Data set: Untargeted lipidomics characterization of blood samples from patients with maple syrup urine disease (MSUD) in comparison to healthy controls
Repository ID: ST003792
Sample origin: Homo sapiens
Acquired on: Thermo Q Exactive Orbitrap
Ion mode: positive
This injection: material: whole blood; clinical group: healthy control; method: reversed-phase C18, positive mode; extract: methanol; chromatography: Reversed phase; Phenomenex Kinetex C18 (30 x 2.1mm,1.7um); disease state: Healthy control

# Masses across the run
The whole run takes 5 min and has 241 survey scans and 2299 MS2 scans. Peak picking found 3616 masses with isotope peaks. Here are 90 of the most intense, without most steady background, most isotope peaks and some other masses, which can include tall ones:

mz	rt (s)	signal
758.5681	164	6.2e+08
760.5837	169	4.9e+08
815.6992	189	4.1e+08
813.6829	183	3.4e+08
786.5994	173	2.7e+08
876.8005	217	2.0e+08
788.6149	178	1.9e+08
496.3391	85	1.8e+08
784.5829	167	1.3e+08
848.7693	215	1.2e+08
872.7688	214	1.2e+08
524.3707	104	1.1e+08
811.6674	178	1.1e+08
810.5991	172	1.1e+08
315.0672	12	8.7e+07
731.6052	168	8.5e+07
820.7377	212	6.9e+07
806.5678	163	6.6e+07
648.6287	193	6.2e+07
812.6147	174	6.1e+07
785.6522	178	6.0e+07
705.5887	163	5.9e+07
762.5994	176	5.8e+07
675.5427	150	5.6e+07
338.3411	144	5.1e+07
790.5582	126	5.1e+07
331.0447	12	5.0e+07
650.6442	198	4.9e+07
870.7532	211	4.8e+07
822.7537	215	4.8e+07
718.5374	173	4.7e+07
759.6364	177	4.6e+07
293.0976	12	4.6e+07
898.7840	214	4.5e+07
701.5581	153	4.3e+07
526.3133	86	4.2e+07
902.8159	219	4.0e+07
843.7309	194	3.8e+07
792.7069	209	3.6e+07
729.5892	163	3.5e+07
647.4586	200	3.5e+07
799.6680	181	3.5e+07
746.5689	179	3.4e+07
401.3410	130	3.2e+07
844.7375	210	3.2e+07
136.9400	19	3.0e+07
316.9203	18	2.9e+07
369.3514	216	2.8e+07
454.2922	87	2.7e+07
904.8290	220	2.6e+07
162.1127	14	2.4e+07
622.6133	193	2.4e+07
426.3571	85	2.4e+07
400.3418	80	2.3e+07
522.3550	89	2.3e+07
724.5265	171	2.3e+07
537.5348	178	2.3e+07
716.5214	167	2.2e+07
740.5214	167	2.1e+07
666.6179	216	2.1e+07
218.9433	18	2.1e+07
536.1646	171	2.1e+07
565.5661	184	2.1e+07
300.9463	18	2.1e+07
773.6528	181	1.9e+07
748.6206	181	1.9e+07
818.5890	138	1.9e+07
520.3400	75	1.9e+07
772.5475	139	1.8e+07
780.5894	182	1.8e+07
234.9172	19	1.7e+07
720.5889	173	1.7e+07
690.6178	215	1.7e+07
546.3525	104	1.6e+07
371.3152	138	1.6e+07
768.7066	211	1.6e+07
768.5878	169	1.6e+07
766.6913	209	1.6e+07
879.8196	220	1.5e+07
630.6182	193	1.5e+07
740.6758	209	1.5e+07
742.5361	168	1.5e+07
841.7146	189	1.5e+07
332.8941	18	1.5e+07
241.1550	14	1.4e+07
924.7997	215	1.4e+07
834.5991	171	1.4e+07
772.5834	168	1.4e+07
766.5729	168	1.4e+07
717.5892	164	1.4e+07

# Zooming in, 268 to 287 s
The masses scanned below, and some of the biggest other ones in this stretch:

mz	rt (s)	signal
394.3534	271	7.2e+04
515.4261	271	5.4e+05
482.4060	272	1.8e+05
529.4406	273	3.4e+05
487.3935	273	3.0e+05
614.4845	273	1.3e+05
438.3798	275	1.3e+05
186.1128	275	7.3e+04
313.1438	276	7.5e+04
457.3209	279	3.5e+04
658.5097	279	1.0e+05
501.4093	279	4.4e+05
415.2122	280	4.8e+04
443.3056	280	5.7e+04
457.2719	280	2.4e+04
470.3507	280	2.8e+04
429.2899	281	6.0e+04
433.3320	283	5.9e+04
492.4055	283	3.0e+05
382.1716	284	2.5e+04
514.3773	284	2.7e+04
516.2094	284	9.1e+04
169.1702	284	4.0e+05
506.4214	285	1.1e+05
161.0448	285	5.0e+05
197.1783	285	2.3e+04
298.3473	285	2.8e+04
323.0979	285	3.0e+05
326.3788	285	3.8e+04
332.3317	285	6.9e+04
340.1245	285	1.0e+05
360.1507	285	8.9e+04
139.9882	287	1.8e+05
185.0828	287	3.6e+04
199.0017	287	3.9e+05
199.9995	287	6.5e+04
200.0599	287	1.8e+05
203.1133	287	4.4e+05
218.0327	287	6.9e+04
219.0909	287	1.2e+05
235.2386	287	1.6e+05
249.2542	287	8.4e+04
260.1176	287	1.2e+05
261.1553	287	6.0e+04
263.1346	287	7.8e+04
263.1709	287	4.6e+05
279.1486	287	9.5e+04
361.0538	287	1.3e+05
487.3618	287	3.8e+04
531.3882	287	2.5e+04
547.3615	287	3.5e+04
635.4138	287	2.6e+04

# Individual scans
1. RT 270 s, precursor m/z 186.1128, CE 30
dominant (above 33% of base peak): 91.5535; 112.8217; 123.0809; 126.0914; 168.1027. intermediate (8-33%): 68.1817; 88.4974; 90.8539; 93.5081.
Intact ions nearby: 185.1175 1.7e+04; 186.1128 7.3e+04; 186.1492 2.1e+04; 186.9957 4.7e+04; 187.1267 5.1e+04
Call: The ion is C9H16NO3+. Some main peaks are unassigned, so the spectrum may be mixed.

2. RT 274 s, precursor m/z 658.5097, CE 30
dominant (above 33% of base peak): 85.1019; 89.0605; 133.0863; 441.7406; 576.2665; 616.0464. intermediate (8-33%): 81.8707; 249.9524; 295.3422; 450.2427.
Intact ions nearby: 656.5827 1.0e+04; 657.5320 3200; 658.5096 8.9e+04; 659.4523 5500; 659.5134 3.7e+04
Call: Ion C33H72NO11+, likely [M+NH4]+ of C33H68O11; structure open. Some main peaks are unassigned, so the spectrum may be mixed.

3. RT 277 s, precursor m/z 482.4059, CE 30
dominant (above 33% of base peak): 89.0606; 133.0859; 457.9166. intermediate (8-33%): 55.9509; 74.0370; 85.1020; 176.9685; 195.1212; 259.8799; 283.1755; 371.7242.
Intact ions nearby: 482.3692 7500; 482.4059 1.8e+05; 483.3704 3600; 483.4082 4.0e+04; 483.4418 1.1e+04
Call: Ion C25H56NO7+, likely [M+NH4]+ of C25H52O7; structure open. (p = 0.89). Class: Organooxygen compounds.
Peak formulas, by exact mass:
- 85.1020 C6H13+
- 283.1755 C12H27O7+

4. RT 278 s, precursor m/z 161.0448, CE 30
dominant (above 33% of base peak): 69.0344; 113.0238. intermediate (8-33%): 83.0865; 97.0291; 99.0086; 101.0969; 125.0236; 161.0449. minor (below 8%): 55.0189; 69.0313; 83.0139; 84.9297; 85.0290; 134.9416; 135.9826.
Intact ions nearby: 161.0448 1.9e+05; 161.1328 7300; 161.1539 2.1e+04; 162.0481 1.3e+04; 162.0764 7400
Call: Best ion formula, uncertain: C6H9O5+. (p = 0.88).
Peak formulas, by exact mass:
- 55.0189 C3H3O+
- 69.0344 C4H5O+ (C2H4O4 lost)
- 83.0139 C4H3O2+ (C2H6O3 lost)
- 85.0290 C4H5O2+ (C2H4O3 lost)
- 97.0291 C5H5O2+ (CH2O2 + H2O lost)
- 99.0086 C4H3O3+ (C2H6O2 lost)
- 113.0238 C5H5O3+ (CH4O2 lost)
- 125.0236 C6H5O3+ (2 H2O lost)
- 161.0449 C6H9O5+ (precursor)
Candidates for C6H8O5 [M+H]+, with the chance of each:
- 2-(1,2-dihydroxyethyl)-4-hydroxy-2H-furan-5-one, O=C1OC(C(O)CO)C=C1O: 13%
- 2-[(1S)-1,2-dihydroxyethyl]-3-hydroxy-2H-furan-5-one, O=C1C=C(O)C(C(O)CO)O1: 5%
- something else: 82%

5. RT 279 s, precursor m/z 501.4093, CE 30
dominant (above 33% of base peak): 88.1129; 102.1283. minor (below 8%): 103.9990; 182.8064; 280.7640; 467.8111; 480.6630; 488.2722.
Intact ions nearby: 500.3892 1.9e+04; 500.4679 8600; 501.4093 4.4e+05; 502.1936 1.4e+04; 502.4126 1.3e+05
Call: Small ions: 102.1283 C6H16N+, 88.1129 C5H14N+.

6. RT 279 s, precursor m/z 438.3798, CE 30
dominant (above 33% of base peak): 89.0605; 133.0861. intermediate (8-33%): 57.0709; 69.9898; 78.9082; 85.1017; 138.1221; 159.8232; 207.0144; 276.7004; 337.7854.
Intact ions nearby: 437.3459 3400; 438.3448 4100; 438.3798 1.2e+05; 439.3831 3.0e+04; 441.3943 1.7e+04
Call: Ion C23H52NO6+, likely [M+NH4]+ of C23H48O6; structure open. (p = 0.92). Class: Organooxygen compounds. This scan alone may not settle the call.
Peak formulas, by exact mass:
- 57.0709 C4H9+
- 85.1017 C6H13+

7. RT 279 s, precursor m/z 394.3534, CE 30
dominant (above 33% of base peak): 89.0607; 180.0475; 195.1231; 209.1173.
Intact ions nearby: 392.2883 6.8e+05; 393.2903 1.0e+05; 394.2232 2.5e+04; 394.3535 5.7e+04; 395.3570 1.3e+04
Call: Ion C21H48NO5+, likely [M+NH4]+ of C21H44O5; structure open. (p = 0.90). Class: Organooxygen compounds. This scan alone may not settle the call.
Peak formulas, by exact mass:
- 195.1231 C8H19O5+
Candidates for C21H44O5 [M+NH4]+, with the chance of each:
- 2-[2-[2-(2-tridecoxyethoxy)ethoxy]ethoxy]ethanol, CCCCCCCCCCCCCOCCOCCOCCOCCO: 12%
- 2-[2-[2-(2-tridecan-7-yloxyethoxy)ethoxy]ethoxy]ethanol, CCCCCCC(CCCCCC)OCCOCCOCCOCCO: 6%
- CCCCCCCCCCCC(C)OCCOCCOCCOCCO (in silico): 4%
- something else: 78%

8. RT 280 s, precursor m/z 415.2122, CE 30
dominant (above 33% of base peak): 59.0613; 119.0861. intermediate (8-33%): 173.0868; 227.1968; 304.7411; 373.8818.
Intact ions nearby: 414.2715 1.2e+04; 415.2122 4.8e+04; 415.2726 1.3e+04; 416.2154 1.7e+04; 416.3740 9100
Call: Small ions: 119.0861 C9H11+, 59.0613 C2H7N2+.

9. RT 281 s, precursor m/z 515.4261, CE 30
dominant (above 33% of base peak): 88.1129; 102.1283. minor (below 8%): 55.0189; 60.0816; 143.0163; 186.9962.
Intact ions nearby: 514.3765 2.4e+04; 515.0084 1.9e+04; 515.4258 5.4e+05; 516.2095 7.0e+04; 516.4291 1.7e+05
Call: Small ions: 102.1283 C6H16N+, 88.1129 C5H14N+, 55.0189 C3H3O+.

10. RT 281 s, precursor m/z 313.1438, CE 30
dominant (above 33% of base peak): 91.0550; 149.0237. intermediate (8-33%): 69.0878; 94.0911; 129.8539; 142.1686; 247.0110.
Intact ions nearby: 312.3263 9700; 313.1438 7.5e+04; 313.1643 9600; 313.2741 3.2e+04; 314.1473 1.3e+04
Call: [M+H]+ of C19H20O4; a weak lead is Benzyl butyl phthalate, CCCCOC(=O)c1ccccc1C(=O)OCc1ccccc1 or something close to it. (p = 0.64). Class: Benzene and substituted derivatives.
Peak formulas, by exact mass:
- 91.0550 C7H7+
- 149.0237 C8H5O3+

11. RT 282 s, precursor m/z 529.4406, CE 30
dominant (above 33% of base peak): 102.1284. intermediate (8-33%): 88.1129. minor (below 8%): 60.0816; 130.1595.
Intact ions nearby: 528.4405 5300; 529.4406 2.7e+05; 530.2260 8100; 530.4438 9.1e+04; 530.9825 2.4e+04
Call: Small ions: 102.1284 C6H16N+, 88.1129 C5H14N+.

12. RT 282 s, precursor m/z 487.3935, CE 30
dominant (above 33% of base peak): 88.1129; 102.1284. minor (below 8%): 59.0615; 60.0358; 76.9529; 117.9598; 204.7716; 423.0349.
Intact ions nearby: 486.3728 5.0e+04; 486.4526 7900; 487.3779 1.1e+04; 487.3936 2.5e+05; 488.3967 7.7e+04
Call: Small ions: 102.1284 C6H16N+, 88.1129 C5H14N+. Tentative formulas, best first: C27H55N2O3S+ 0.11.

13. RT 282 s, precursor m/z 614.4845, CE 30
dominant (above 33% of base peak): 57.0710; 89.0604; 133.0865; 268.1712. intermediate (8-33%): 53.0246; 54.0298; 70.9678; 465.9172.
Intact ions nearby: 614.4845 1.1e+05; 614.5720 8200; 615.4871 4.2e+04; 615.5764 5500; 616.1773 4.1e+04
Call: Best ion formula, uncertain: C31H68NO10+. (p = 0.80). Class: Organooxygen compounds.
Peak formulas, by exact mass:
- 57.0710 C4H9+
- 89.0604 C4H9O2+
- 133.0865 C6H13O3+
- 268.1712 C18H22NO+

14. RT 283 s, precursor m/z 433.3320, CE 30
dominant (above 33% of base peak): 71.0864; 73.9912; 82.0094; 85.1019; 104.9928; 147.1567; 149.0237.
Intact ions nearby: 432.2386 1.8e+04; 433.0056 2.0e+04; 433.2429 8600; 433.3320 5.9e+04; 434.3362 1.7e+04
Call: The ion is C27H45O4+. (p = 0.96). Class: Benzene and substituted derivatives.
Peak formulas, by exact mass:
- 71.0864 C5H11+
- 85.1019 C6H13+
- 149.0237 C8H5O3+
Candidates for C27H44O4 [M+H]+, with the chance of each:
- CC(C)CCCCCCCOC(=O)c1ccccc1C(=O)OCCCCCCC(C)C: 11%
- CCCCC(CC)COC(=O)c1ccccc1C(=O)OCCCCCCCCC(C)C: 11%
- 2-O-decyl 1-O-nonyl benzene-1,2-dicarboxylate, CCCCCCCCCCOC(=O)c1ccccc1C(=O)OCCCCCCCCC: 11%
- 2-O-(8-methylnonyl) 1-O-nonyl benzene-1,2-dicarboxylate, CCCCCCCCCOC(=O)c1ccccc1C(=O)OCCCCCCCC(C)C: 6%
- CC(C)CCCCCCCCOC(=O)c1ccccc1C(=O)OCCCCCC(C)C: 5%
- something else: 56%

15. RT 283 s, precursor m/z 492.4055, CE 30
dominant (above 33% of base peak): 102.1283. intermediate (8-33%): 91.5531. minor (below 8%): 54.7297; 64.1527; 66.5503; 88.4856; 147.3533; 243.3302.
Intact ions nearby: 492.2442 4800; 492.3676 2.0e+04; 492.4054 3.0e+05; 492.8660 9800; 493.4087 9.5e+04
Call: Best ion formula, uncertain: C30H54NO4+. This scan alone may not settle the call. (p = 0.76).
Peak formulas, by exact mass:
- 102.1283 C6H16N+

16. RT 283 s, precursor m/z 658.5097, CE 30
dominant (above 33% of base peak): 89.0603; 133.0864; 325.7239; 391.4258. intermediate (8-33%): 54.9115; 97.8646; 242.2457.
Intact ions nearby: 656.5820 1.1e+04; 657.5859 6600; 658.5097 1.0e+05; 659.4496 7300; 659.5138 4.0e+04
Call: [M+NH4]+ of C33H68O11; a weak lead is C13-Alcohol-10-ethoxylate, CCCCCCCCCCCCCOCCOCCOCCOCCOCCOCCOCCOCCOCCOCCO or something close to it.

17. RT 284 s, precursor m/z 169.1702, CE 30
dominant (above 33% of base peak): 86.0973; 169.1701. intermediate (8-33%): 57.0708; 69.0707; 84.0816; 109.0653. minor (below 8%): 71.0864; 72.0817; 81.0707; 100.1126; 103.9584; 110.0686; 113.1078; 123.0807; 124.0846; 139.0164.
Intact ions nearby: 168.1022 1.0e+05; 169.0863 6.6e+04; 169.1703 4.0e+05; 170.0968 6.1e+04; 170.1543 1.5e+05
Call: Ion C10H21N2+, likely [M+H]+ of C10H20N2; structure open. (p = 0.73).
Peak formulas, by exact mass:
- 57.0708 C4H9+
- 69.0707 C5H9+
- 71.0864 C5H11+ (C5H10N2 lost)
- 72.0817 C4H10N+ (C6H11N lost)
- 81.0707 C6H9+ (C4H12N2 lost)
- 84.0816 C5H10N+ (C5H11N lost)
- 86.0973 C5H12N+ (C5H9N lost)
- 100.1126 C6H14N+ (C4H7N lost)
- 113.1078 C6H13N2+ (C4H8 lost)
- 169.1701 C10H21N2+ (precursor)

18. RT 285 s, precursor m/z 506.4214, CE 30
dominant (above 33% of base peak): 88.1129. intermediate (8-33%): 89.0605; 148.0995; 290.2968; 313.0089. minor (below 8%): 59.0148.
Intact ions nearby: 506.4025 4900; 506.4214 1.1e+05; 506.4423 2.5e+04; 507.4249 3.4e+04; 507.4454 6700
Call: Small ions: 89.0605 C4H9O2+, 88.1129 C5H14N+. Tentative formulas, best first: C31H56NO4+ 0.46.

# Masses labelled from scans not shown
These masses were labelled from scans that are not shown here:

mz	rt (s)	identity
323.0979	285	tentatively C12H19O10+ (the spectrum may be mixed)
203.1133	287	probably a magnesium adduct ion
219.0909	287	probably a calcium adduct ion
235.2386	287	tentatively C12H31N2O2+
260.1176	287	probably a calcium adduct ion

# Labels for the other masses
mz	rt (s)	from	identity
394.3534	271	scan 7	probably C21H44O5 [M+NH4]+
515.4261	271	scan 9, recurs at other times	unlabelled (perhaps background, or a peak's tail)
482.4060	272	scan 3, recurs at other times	probably C25H52O7 [M+NH4]+ (perhaps background, or a peak's tail)
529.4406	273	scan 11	unlabelled
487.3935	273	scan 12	unlabelled
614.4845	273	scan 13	tentatively C31H68NO10+
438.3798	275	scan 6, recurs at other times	probably C23H48O6 [M+NH4]+ (perhaps background, or a peak's tail)
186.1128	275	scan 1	probably C9H16NO3+ (the spectrum may be mixed)
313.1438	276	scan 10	tentatively Benzyl butyl phthalate or an isomer, C19H20O4 [M+H]+, usually a lab contaminant
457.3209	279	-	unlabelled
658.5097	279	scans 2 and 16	tentatively C13-Alcohol-10-ethoxylate or an isomer, C33H68O11 [M+NH4]+, usually a lab contaminant
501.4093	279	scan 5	unlabelled
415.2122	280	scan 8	unlabelled
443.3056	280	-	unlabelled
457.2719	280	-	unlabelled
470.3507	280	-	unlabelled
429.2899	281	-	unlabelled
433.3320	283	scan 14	C27H45O4+
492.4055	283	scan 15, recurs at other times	tentatively C30H54NO4+ (perhaps background, or a peak's tail)
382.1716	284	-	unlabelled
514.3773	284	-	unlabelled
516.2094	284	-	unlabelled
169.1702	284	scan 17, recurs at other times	probably C10H20N2 [M+H]+ (perhaps background, or a peak's tail)
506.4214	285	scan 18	unlabelled
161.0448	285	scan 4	tentatively C6H9O5+
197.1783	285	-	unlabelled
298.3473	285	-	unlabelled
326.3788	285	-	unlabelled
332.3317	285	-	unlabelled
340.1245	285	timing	probably [M+NH4]+ of the molecule that gives 323.0979 (tentatively C12H18O10)
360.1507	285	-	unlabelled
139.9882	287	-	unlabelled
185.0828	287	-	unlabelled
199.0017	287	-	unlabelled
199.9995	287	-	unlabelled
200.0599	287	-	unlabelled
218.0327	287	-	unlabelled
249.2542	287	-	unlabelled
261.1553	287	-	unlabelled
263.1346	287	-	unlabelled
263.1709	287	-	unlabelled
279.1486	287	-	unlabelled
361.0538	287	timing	probably [M+K]+ of the molecule that gives 323.0979 (tentatively C12H18O10)
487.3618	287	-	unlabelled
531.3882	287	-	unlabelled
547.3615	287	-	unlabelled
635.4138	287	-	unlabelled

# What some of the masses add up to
- At 285 s, 3 masses probably come from one molecule, C12H18O10: 323.0979 [M+H]+, 340.1245 [M+NH4]+ and 361.0538 [M+K]+.